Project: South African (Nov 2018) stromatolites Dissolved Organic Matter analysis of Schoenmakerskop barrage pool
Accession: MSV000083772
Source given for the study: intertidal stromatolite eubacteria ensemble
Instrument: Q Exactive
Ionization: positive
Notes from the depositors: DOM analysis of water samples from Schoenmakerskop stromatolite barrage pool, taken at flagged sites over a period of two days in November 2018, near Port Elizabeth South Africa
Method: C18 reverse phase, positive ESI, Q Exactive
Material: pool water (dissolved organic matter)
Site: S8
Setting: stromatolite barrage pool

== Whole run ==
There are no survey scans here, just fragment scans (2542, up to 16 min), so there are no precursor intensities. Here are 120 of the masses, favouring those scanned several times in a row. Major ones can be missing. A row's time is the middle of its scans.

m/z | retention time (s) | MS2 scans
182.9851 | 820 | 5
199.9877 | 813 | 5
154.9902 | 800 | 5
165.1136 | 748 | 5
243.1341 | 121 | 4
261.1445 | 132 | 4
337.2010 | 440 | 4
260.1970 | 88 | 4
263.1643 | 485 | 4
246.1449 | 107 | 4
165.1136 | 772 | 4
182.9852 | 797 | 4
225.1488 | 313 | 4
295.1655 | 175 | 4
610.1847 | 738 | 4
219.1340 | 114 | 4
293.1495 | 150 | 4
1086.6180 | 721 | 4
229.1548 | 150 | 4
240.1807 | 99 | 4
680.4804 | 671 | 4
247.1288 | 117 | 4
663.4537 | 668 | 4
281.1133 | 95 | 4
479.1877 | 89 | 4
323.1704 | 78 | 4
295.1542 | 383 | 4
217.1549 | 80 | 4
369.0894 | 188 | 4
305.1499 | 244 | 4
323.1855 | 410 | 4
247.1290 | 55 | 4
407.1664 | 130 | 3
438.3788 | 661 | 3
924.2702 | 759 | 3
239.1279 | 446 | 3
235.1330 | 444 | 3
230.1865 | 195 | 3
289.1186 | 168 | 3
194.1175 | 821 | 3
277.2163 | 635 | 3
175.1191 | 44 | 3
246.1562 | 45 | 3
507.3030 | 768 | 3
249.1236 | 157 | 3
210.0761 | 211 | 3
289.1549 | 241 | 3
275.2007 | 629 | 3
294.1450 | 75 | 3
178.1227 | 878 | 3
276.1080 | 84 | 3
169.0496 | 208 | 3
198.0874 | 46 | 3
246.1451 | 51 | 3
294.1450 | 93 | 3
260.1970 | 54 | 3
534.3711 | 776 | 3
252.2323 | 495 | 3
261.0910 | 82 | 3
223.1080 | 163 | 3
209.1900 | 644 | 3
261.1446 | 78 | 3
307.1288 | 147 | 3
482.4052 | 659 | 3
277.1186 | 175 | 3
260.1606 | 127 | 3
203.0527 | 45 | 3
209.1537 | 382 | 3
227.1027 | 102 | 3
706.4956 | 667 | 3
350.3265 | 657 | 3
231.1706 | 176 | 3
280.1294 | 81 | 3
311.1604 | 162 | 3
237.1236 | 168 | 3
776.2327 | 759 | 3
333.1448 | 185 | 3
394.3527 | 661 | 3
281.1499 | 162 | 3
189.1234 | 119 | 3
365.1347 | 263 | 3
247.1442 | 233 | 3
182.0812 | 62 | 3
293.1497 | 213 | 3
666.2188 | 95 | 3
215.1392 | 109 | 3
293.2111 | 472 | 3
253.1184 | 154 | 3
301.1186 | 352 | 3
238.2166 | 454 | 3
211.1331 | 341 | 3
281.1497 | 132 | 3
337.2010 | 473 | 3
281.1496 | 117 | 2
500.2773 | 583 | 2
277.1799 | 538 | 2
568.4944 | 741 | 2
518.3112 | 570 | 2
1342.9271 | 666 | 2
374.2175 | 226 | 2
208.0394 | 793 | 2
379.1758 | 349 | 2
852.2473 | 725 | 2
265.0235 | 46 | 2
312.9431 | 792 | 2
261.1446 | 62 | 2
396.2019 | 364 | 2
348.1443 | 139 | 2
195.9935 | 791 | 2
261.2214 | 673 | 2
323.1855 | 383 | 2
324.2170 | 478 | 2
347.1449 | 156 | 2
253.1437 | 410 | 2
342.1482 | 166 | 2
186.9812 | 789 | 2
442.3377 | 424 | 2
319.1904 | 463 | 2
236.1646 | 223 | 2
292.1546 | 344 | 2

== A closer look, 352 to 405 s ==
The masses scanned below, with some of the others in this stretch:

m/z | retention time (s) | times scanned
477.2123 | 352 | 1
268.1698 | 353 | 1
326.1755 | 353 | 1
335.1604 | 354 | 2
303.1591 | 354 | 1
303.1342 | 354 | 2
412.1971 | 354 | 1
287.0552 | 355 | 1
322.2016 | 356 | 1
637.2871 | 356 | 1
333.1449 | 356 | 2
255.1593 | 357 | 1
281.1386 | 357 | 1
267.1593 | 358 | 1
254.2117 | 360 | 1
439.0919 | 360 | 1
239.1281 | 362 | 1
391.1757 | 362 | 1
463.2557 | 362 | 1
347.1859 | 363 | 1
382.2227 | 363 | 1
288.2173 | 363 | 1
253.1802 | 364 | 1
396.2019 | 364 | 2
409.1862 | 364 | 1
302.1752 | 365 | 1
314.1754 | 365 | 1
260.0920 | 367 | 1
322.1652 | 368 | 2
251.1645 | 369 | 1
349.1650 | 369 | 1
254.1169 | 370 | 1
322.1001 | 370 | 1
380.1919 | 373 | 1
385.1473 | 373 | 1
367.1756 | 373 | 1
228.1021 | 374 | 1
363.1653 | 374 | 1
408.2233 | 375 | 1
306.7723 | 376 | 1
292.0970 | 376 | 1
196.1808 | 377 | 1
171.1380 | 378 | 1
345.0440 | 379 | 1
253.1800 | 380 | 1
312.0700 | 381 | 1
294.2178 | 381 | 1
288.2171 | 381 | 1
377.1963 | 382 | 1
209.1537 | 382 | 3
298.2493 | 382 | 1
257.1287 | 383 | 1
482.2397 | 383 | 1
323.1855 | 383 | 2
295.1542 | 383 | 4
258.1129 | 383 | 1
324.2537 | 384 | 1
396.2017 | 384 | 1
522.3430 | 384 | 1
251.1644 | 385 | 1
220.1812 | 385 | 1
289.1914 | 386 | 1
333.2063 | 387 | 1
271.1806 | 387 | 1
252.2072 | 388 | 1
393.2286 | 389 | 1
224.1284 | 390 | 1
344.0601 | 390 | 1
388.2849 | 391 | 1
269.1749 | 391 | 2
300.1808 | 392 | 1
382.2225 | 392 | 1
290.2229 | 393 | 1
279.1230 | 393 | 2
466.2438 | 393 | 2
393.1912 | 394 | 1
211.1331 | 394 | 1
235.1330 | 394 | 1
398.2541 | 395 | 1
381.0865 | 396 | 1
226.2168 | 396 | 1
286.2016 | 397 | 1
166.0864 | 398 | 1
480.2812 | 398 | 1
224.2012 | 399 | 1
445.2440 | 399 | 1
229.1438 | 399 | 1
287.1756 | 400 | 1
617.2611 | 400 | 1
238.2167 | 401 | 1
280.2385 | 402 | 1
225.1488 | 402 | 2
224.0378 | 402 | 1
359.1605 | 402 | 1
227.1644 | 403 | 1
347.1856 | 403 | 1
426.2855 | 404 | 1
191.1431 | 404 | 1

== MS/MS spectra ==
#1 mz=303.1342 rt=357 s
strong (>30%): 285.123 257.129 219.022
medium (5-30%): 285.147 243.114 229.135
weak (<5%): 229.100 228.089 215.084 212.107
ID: C16H19N2O4+; most likely C16H18N2O4 as [M+H]+. No structure assigned.
Ranked candidates for C16H18N2O4 [M+H]+:
- C=CC1=C(C)C(=O)NC1=CC1=C(C)C(CCC(=O)O)C(=O)N1 (0.14)
- C=CC1=C(C)C(=CC2=C(C)C(CCC(=O)O)C(=O)N2)NC1=O (0.08)
- other (0.78)
Fragment ions:
- 212.107: C14H14NO+ loss of C2H5NO3
- 257.129: C15H17N2O2+ loss of CH2O2
- 285.123: C16H17N2O3+ loss of H2O

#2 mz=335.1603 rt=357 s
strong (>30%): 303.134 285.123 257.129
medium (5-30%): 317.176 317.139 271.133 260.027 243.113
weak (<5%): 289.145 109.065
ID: C17H23N2O5+; most likely C17H22N2O5 as [M+H]+. No structure assigned.
Fragment ions:
- 109.065: C7H9O+
- 243.113: C14H15N2O2+ loss of C3H8O3
- 257.129: C15H17N2O2+ loss of C2H6O3
- 285.123: C16H17N2O3+
- 303.134: C16H19N2O4+ loss of CH4O

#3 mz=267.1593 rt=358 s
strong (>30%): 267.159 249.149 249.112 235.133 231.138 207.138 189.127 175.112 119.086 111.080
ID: C15H23O4+; most likely C15H22O4 as [M+H]+. No structure assigned.
Ranked candidates for C15H22O4 [M+H]+:
- CC1=COC2OC3(C)CCC4C(C)CCC1C24OO3 (0.07)
- 7-O-methylnigrosporolide, COC1C=CCCCC(C)OC(=O)C=CC(O)C=C1 (0.05)
- other (0.88)
Fragment ions:
- 111.080: C7H11O+ loss of C8H12O3
- 119.086: C9H11+ loss of C6H12O4
- 175.112: C12H15O+ loss of C3H8O3
- 189.127: C13H17O+ loss of C2H6O3
- 207.138: C13H19O2+ loss of C2H4O2
- 231.138: C15H19O2+ loss of 2 H2O
- 235.133: C14H19O3+ loss of CH4O
- 249.149: C15H21O3+ loss of H2O
- 267.159: C15H23O4+ (precursor)

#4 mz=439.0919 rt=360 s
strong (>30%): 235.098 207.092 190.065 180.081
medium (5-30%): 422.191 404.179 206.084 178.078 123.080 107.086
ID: Candidate ion formulas, none certain: C17H19N4O8S+, score 0.61. Top candidate: [M+H]+ of C17H18N4O8S. If C17H19N4O8S+: fragments: 235.098 C14H11N4+, 123.080 C8H11O+, 107.086 C8H11+.

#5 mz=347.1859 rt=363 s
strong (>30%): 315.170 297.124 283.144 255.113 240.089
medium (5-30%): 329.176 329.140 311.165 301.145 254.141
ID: Neutral losses: 2 H2O to 311.165.

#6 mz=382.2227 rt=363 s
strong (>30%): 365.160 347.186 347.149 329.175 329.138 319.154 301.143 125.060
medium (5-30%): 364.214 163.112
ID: Composition C20H32NO6+; not identified further.
Fragment ions:
- 125.060: C7H9O2+
- 163.112: C11H15O+
- 301.143: C18H21O4+
- 319.154: C18H23O5+
- 329.175: C20H25O4+ loss of 2 H2O + NH3
- 347.186: C20H27O5+ loss of H2O + NH3

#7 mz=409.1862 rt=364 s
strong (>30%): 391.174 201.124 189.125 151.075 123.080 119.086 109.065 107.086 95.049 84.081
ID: Neutral losses: H2O to 391.174. Fragments with one fitting formula: 151.075 C9H11O2+, 123.080 C8H11O+, 119.086 C9H11+, 109.065 C7H9O+, 107.086 C8H11+, 95.049 C6H7O+, 84.081 C5H10N+.

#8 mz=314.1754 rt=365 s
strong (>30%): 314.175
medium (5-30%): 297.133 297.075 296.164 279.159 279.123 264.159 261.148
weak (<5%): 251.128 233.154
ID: Best ion formula, uncertain: C19H24NO3+. A better scan would help confirm this.
Fragment ions:
- 233.154: C15H21O2+ loss of C4H3NO
- 261.148: C16H21O3+ loss of C3H3N
- 264.159: C15H22NO3+ loss of C4H2
- 296.164: C19H22NO2+ loss of H2O
- 314.175: C19H24NO3+ (precursor)

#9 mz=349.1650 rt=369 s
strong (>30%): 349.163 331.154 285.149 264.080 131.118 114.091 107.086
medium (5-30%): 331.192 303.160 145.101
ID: C19H25O6+; most likely C19H24O6 as [M+H]+. No structure assigned.
Fragment ions:
- 107.086: C8H11+
- 145.101: C11H13+
- 285.149: C18H21O3+ loss of CH2O2 + H2O
- 303.160: C18H23O4+ loss of CH2O2
- 331.154: C19H23O5+ loss of H2O
- 349.163: C19H25O6+ (precursor)

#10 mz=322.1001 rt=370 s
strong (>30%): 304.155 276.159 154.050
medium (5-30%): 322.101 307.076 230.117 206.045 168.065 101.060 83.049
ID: Fragments with one fitting formula: 168.065 C8H10NO3+, 154.050 C7H8NO3+, 101.060 C5H9O2+, 83.049 C5H7O+.

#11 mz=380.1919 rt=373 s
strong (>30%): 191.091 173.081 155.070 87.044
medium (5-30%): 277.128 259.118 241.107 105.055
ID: Likely CC(O)CC(=O)OC(C)CC(=O)OC(C)CC(=O)OC(C)CC(=O)O (C16H26O9, [M+NH4]+).
Ranked candidates for C16H26O9 [M+NH4]+:
- CC(O)CC(=O)OC(C)CC(=O)OC(C)CC(=O)OC(C)CC(=O)O (0.71)
- other (0.29)
Fragment ions:
- 87.044: C4H7O2+
- 105.055: C4H9O3+
- 155.070: C8H11O3+
- 173.081: C8H13O4+
- 191.091: C8H15O5+ loss of C8H15NO4
- 259.118: C12H19O6+ loss of C4H11NO3
- 277.128: C12H21O7+ loss of C4H9NO2

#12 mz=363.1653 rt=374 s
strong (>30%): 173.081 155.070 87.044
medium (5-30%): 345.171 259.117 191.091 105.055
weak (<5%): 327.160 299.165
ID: Comes out with scan 11, and the two masses fit one molecule, C16H26O9, as [M+NH4]+ there and [M+H]+ here. [M+H]+ of C16H26O9; best candidate, uncertain: CC(O)CC(=O)OC(C)CC(=O)OC(C)CC(=O)OC(C)CC(=O)O.
Ranked candidates for C16H26O9 [M+H]+:
- CC(O)CC(=O)OC(C)CC(=O)OC(C)CC(=O)OC(C)CC(=O)O (0.50)
- other (0.50)
Fragment ions:
- 87.044: C4H7O2+
- 105.055: C4H9O3+
- 155.070: C8H11O3+
- 173.081: C8H13O4+ loss of C8H14O5
- 191.091: C8H15O5+ loss of C8H12O4
- 259.117: C12H19O6+ loss of C4H8O3

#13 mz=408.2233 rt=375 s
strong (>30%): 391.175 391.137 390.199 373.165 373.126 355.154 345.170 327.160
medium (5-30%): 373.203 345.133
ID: Composition C18H34NO9+; not identified further. A better scan would help confirm this. Some main peaks are unassigned, so the spectrum may be mixed.

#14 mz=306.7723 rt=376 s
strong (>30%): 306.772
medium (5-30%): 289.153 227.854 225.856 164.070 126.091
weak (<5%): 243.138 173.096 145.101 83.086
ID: Fragments with one fitting formula: 83.086 C6H11+.

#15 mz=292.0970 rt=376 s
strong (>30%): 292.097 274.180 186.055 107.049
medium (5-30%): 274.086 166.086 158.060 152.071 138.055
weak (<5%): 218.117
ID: C18H14NO3+; most likely C18H13NO3 as [M+H]+. No structure assigned.
Fragment ions:
- 107.049: C7H7O+ loss of C11H7NO2
- 138.055: C7H8NO2+ loss of C11H6O
- 158.060: C10H8NO+ loss of C8H6O2
- 186.055: C11H8NO2+ loss of C7H6O
- 274.086: C18H12NO2+ loss of H2O
- 292.097: C18H14NO3+ (precursor)

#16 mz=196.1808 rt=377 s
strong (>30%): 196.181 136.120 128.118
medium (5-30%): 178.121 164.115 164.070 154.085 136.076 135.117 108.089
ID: Neutral losses: C5H8 to 128.118. Fragments with one fitting formula: 135.117 C10H15+, 128.118 C6H14N3+.

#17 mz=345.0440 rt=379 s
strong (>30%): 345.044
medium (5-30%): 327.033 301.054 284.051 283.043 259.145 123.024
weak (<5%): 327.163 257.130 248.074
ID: Best ion formula, uncertain: C17H11ClFN2O3+. A better scan would help confirm this.
Fragment ions:
- 123.024: C7H4FO+
- 248.074: C16H9FN2+•
- 283.043: C16H9ClFN2+ loss of CH2O3
- 284.051: C16H10ClFN2+•
- 301.054: C16H11ClFN2O+ loss of CO2
- 327.033: C17H9ClFN2O2+ loss of H2O
- 345.044: C17H11ClFN2O3+ (precursor)

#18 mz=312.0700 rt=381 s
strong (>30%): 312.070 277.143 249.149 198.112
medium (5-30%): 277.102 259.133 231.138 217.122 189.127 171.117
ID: Best ion formula, uncertain: C17H12ClFN3+.

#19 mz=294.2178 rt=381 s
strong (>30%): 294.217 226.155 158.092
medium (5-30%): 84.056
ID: Candidate ion formulas, none certain: C16H28N3O2+, score 0.82. If C16H28N3O2+: peaks explained: 226.155 C11H20N3O2+, 158.092 C6H12N3O2+, 84.056 C3H6N3+. Neutral losses: C5H8 to 226.155.

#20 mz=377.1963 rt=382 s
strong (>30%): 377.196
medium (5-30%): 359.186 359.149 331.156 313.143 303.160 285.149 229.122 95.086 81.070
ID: C21H29O6+; most likely C21H28O6 as [M+H]+. No structure assigned.
Fragment ions:
- 81.070: C6H9+
- 95.086: C7H11+
- 229.122: C15H17O2+ loss of C6H12O4
- 285.149: C18H21O3+ loss of C3H8O3
- 303.160: C18H23O4+ loss of C3H6O2
- 313.143: C19H21O4+
- 359.186: C21H27O5+ loss of H2O
- 377.196: C21H29O6+ (precursor)

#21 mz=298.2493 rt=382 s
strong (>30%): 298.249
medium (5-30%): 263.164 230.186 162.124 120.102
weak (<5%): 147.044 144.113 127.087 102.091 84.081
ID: Candidate ion formulas, none certain: C16H32N3O2+, score 0.21. Neutral losses: C5H8 to 230.186. Fragments with one fitting formula: 162.124 C6H16N3O2+, 144.113 C6H14N3O+, 127.087 C6H11N2O+, 120.102 C5H14NO2+, 102.091 C5H12NO+, 84.081 C5H10N+.

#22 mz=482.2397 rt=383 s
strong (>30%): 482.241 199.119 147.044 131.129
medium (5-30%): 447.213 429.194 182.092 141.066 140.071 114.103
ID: Composition C24H36NO9+; not identified further. A better scan would help confirm this.

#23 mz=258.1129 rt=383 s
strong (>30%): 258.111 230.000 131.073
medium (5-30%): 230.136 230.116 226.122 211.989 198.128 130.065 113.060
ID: Fragments with one fitting formula: 130.065 C9H8N+, 113.060 C6H9O2+.

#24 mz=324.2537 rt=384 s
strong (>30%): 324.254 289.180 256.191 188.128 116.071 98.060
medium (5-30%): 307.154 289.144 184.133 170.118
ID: Best ion formula, uncertain: C19H34NO3+.
Fragment ions:
- 98.060: C5H8NO+
- 116.071: C5H10NO2+
- 170.118: C9H16NO2+ loss of C10H18O
- 184.133: C10H18NO2+ loss of C9H16O
- 188.128: C9H18NO3+ loss of C10H16
- 256.191: C14H26NO3+ loss of C5H8
- 324.254: C19H34NO3+ (precursor)

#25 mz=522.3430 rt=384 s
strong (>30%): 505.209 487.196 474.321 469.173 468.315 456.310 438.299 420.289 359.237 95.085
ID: C29H48NO7+; most likely C29H47NO7 as [M+H]+. No structure assigned.
Fragment ions:
- 95.085: C7H11+
- 359.237: C26H31O+
- 420.289: C28H38NO2+
- 438.299: C28H40NO3+
- 456.310: C28H42NO4+
- 474.321: C28H44NO5+ loss of CH4O2

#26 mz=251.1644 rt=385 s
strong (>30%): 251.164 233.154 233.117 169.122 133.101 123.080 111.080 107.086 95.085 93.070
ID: C15H23O3+; most likely C15H22O3 as [M+H]+. No structure assigned.
Fragment ions:
- 93.070: C7H9+ loss of C8H14O3
- 95.085: C7H11+ loss of C8H12O3
- 107.086: C8H11+ loss of C7H12O3
- 111.080: C7H11O+ loss of C8H12O2
- 123.080: C8H11O+ loss of C7H12O2
- 169.122: C10H17O2+ loss of C5H6O
- 233.154: C15H21O2+ loss of H2O
- 251.164: C15H23O3+ (precursor)

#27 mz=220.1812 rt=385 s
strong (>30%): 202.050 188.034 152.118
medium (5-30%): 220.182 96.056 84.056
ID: Neutral losses: C5H8 to 152.118. Fragments with one fitting formula: 152.118 C8H14N3+, 96.056 C4H6N3+, 84.056 C3H6N3+.

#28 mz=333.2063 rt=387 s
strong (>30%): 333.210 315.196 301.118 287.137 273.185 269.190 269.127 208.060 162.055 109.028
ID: Neutral losses: H2O to 315.196, C2H4O2 to 273.185, CH2O2 + H2O to 269.190. Fragments with one fitting formula: 109.028 C6H5O2+.

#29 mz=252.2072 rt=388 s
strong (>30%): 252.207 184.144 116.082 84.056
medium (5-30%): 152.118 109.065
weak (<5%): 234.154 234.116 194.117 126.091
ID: Candidate ion formulas, none certain: C14H26N3O+, score 0.50. Top candidate: [M+H]+ of C14H25N3O. If C14H26N3O+: assigned product ions: 184.144 C9H18N3O+, 152.118 C8H14N3+, 126.091 C7H12NO+, 116.082 C4H10N3O+, 109.065 C7H9O+, 84.056 C3H6N3+. Neutral losses: C5H8 to 184.144.

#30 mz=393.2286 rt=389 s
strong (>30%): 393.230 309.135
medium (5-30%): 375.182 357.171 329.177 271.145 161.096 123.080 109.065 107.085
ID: Candidate ion formulas, none certain: C23H29N4O2+, score 0.53. Top candidate: [M+H]+ of C23H28N4O2. If C23H29N4O2+: peaks explained: 309.135 C17H17N4O2+, 271.145 C16H19N2O2+, 161.096 C11H13O+, 123.080 C8H11O+, 109.065 C7H9O+, 107.085 C8H11+.

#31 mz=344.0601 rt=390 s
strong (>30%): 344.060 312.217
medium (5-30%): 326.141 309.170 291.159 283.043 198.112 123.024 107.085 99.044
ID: Fragments with one fitting formula: 107.085 C8H11+, 99.044 C5H7O2+.

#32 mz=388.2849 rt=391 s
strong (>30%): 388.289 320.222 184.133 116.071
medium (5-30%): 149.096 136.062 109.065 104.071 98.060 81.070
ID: Candidate ion formulas, none certain: C24H38NO3+, score 0.79. Top candidate: [M+H]+ of C24H37NO3. If C24H38NO3+: fragments: 320.222 C19H30NO3+, 184.133 C10H18NO2+, 149.096 C10H13O+, 116.071 C5H10NO2+, 109.065 C7H9O+, 104.071 C4H10NO2+, 98.060 C5H8NO+, 81.070 C6H9+. Neutral losses: C5H8 to 320.222.

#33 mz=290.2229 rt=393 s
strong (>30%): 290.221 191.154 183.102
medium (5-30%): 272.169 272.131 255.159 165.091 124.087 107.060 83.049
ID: Fragments with one fitting formula: 124.087 C6H10N3+, 107.060 C6H7N2+, 83.049 C5H7O+.

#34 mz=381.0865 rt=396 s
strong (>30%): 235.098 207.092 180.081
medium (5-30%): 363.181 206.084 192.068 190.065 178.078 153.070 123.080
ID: Tentatively O=C(O)c1c(Cl)ncn1Cc1ccc(-c2ccccc2-c2nn[nH]n2)cc1 or a related isomer (C18H13ClN6O2, [M+H]+).
Ranked candidates for C18H13ClN6O2 [M+H]+:
- O=C(O)c1c(Cl)ncn1Cc1ccc(-c2ccccc2-c2nn[nH]n2)cc1 (0.18)
- O=c1[nH]c(=O)n(Cc2ccc(-c3ccccc3-c3nn[nH]n3)cc2)cc1Cl (in silico) (0.03)
- other (0.79)
Fragment ions:
- 153.070: C12H9+
- 180.081: C13H10N+
- 190.065: C14H8N+ loss of C4H6ClN5O2
- 206.084: C14H10N2+•
- 207.092: C14H11N2+ loss of C4H3ClN4O2
- 235.098: C14H11N4+ loss of C4H3ClN2O2

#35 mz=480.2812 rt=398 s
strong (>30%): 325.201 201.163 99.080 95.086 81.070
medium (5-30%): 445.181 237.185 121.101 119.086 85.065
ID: C22H42NO10+; most likely C22H38O10 as [M+NH4]+. No structure assigned. A better scan would help confirm this.
Fragment ions:
- 81.070: C6H9+
- 85.065: C5H9O+
- 95.086: C7H11+
- 99.080: C6H11O+
- 119.086: C9H11+
- 201.163: C15H21+
- 237.185: C15H25O2+

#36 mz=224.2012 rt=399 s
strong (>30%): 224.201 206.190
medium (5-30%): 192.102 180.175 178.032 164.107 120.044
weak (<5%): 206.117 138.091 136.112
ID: Composition C14H26NO+; not identified further.

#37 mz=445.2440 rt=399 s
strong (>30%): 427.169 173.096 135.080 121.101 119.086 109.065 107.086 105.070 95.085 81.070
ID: C22H37O9+; most likely C22H36O9 as [M+H]+. No structure assigned. A better scan would help confirm this.
Fragment ions:
- 81.070: C6H9+
- 95.085: C7H11+
- 105.070: C8H9+
- 107.086: C8H11+
- 109.065: C7H9O+
- 119.086: C9H11+
- 135.080: C9H11O+
- 173.096: C12H13O+

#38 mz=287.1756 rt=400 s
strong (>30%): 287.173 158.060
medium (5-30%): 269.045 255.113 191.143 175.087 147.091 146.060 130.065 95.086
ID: C17H23N2O2+; most likely C17H22N2O2 as [M+H]+. No structure assigned.
Fragment ions:
- 95.086: C7H11+ loss of C10H12N2O2
- 130.065: C9H8N+ loss of C8H15NO2
- 146.060: C9H8NO+ loss of C8H15NO
- 147.091: C9H11N2+ loss of C8H12O2
- 158.060: C10H8NO+ loss of C7H15NO
- 175.087: C10H11N2O+ loss of C7H12O
- 191.143: C13H19O+ loss of C4H4N2O
- 287.173: C17H23N2O2+ (precursor)

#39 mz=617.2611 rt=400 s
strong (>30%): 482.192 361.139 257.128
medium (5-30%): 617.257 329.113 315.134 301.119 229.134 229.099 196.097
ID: C33H37N4O8+; most likely C33H36N4O8 as [M+H]+. No structure assigned. Class: Tetrapyrroles and derivatives.
Fragment ions:
- 196.097: C10H14NO3+
- 229.134: C14H17N2O+
- 257.128: C15H17N2O2+
- 301.119: C16H17N2O4+
- 315.134: C17H19N2O4+
- 329.113: C17H17N2O5+
- 361.139: C18H21N2O6+
- 482.192: C25H28N3O7+ loss of C8H9NO
- 617.257: C33H37N4O8+ (precursor)

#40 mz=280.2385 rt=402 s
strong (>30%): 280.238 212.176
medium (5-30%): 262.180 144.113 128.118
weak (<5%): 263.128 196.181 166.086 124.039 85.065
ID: Best ion formula, uncertain: C16H30N3O+. This spectrum alone may not be enough to confirm it.
Fragment ions:
- 85.065: C5H9O+ loss of C11H21N3
- 128.118: C6H14N3+ loss of C10H16O
- 144.113: C6H14N3O+ loss of C10H16
- 196.181: C11H22N3+ loss of C5H8O
- 212.176: C11H22N3O+ loss of C5H8
- 280.238: C16H30N3O+ (precursor)

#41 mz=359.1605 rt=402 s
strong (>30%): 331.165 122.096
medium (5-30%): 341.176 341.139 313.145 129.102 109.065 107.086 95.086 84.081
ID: Best ion formula, uncertain: C19H23N2O5+.
Fragment ions:
- 84.081: C5H10N+
- 95.086: C7H11+
- 107.086: C8H11+
- 109.065: C7H9O+
- 122.096: C8H12N+
- 129.102: C6H13N2O+
- 331.165: C18H23N2O4+ loss of CO

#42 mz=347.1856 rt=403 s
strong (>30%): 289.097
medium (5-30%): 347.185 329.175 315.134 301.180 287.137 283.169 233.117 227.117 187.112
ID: Composition C20H27O5+; not identified further. Some main peaks are unassigned, so the spectrum may be mixed.

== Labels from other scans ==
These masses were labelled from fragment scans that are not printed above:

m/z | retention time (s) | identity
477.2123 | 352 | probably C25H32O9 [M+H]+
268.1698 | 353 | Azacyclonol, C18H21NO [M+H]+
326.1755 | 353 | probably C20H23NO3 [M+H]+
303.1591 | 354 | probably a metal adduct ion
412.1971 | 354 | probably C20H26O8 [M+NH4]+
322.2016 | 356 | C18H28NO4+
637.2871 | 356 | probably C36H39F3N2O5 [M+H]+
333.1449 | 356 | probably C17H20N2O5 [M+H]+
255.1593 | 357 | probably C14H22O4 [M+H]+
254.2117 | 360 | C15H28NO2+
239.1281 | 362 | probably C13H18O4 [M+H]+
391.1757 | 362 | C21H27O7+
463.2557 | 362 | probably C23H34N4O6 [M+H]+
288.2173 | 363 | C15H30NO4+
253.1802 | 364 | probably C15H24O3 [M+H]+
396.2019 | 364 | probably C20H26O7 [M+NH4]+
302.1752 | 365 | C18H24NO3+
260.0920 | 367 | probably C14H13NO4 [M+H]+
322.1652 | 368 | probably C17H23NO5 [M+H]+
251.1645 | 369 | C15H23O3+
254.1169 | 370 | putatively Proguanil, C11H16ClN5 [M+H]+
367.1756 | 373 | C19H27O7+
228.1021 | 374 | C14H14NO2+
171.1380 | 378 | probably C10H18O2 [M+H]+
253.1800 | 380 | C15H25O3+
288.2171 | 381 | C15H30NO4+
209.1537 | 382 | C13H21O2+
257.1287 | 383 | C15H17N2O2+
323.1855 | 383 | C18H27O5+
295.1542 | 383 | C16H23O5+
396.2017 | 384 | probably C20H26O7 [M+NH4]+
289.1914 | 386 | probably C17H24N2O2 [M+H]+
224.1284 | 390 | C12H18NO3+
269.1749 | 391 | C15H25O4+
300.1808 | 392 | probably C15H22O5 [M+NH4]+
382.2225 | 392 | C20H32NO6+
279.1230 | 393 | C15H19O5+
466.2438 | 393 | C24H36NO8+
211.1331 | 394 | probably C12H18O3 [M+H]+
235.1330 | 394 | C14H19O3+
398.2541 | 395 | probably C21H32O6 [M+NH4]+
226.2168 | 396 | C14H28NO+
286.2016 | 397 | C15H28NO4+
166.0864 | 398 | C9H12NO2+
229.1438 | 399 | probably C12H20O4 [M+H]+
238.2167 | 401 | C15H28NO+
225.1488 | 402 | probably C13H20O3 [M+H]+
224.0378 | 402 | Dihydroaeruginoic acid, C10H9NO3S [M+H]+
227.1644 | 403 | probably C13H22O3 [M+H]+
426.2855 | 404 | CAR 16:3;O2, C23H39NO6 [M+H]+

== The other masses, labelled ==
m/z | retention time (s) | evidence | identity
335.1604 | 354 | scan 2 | probably C17H22N2O5 [M+H]+
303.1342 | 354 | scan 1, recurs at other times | probably C16H18N2O4 [M+H]+ (perhaps background, or a peak's tail)
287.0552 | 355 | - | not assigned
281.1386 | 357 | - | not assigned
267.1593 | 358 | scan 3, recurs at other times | probably C15H22O4 [M+H]+ (perhaps background, or a peak's tail)
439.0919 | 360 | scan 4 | not assigned
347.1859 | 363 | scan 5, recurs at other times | not assigned (perhaps background, or a peak's tail)
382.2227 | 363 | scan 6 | C20H32NO6+
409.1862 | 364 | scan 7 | not assigned
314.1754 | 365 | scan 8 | tentatively C19H24NO3+
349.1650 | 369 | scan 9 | probably C19H24O6 [M+H]+
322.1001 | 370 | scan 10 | not assigned
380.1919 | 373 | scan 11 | likely CC(O)CC(=O)OC(C)CC(=O)OC(C)CC(=O)OC(C)CC(=O)O, C16H26O9 [M+NH4]+
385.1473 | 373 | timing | probably [M+Na]+ of the molecule that gives 380.1919 (C16H26O9)
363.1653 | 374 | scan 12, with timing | probably [M+H]+ of the molecule that gives 380.1919 (C16H26O9)
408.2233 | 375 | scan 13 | probably C18H34NO9+ (the spectrum may be mixed)
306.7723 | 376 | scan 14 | not assigned
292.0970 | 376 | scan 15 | probably C18H13NO3 [M+H]+
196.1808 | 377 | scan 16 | not assigned
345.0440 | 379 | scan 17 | tentatively C17H11ClFN2O3+
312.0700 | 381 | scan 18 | tentatively C17H12ClFN3+
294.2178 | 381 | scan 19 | not assigned
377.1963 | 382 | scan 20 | probably C21H28O6 [M+H]+
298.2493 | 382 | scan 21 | not assigned
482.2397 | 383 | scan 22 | probably C24H36NO9+
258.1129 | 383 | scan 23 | not assigned
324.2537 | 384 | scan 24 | tentatively C19H34NO3+
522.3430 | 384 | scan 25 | probably C29H47NO7 [M+H]+
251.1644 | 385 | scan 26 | probably C15H22O3 [M+H]+
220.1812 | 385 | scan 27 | not assigned
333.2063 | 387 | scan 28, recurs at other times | not assigned (perhaps background, or a peak's tail)
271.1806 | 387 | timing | probably [M+H-H2O]+ of the molecule that gives 289.1914 (C17H24N2O2)
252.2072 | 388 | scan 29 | not assigned
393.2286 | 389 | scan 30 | not assigned
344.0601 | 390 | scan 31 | not assigned
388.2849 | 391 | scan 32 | not assigned
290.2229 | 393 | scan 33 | not assigned
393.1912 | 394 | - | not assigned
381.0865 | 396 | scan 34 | tentatively O=C(O)c1c(Cl)ncn1Cc1ccc(-c2ccccc2-c2nn[nH]n2)cc1 or an isomer, C18H13ClN6O2 [M+H]+
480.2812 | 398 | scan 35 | probably C22H38O10 [M+NH4]+
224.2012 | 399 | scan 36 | probably C14H26NO+
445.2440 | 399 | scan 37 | probably C22H36O9 [M+H]+
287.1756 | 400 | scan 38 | probably C17H22N2O2 [M+H]+
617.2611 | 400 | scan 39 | probably C33H36N4O8 [M+H]+
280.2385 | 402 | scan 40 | tentatively C16H30N3O+
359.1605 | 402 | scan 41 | tentatively C19H23N2O5+
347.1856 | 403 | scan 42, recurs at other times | probably C20H27O5+ (the spectrum may be mixed) (perhaps background, or a peak's tail)
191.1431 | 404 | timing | probably [M+H-2H2O]+ of the molecule that gives 227.1644 (C13H22O3)

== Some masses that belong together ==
- At 373 s, 3 masses probably come from one molecule, likely CC(O)CC(=O)OC(C)CC(=O)OC(C)CC(=O)OC(C)CC(=O)O (C16H26O9): 380.1919 [M+NH4]+, 363.1653 [M+H]+ and 385.1473 [M+Na]+.
- At 386 s, 2 masses probably come from one molecule, C17H24N2O2: 289.1914 [M+H]+ and 271.1806 [M+H-H2O]+.
- At 403 s, 2 masses probably come from one molecule, C13H22O3: 227.1644 [M+H]+ and 191.1431 [M+H-2H2O]+.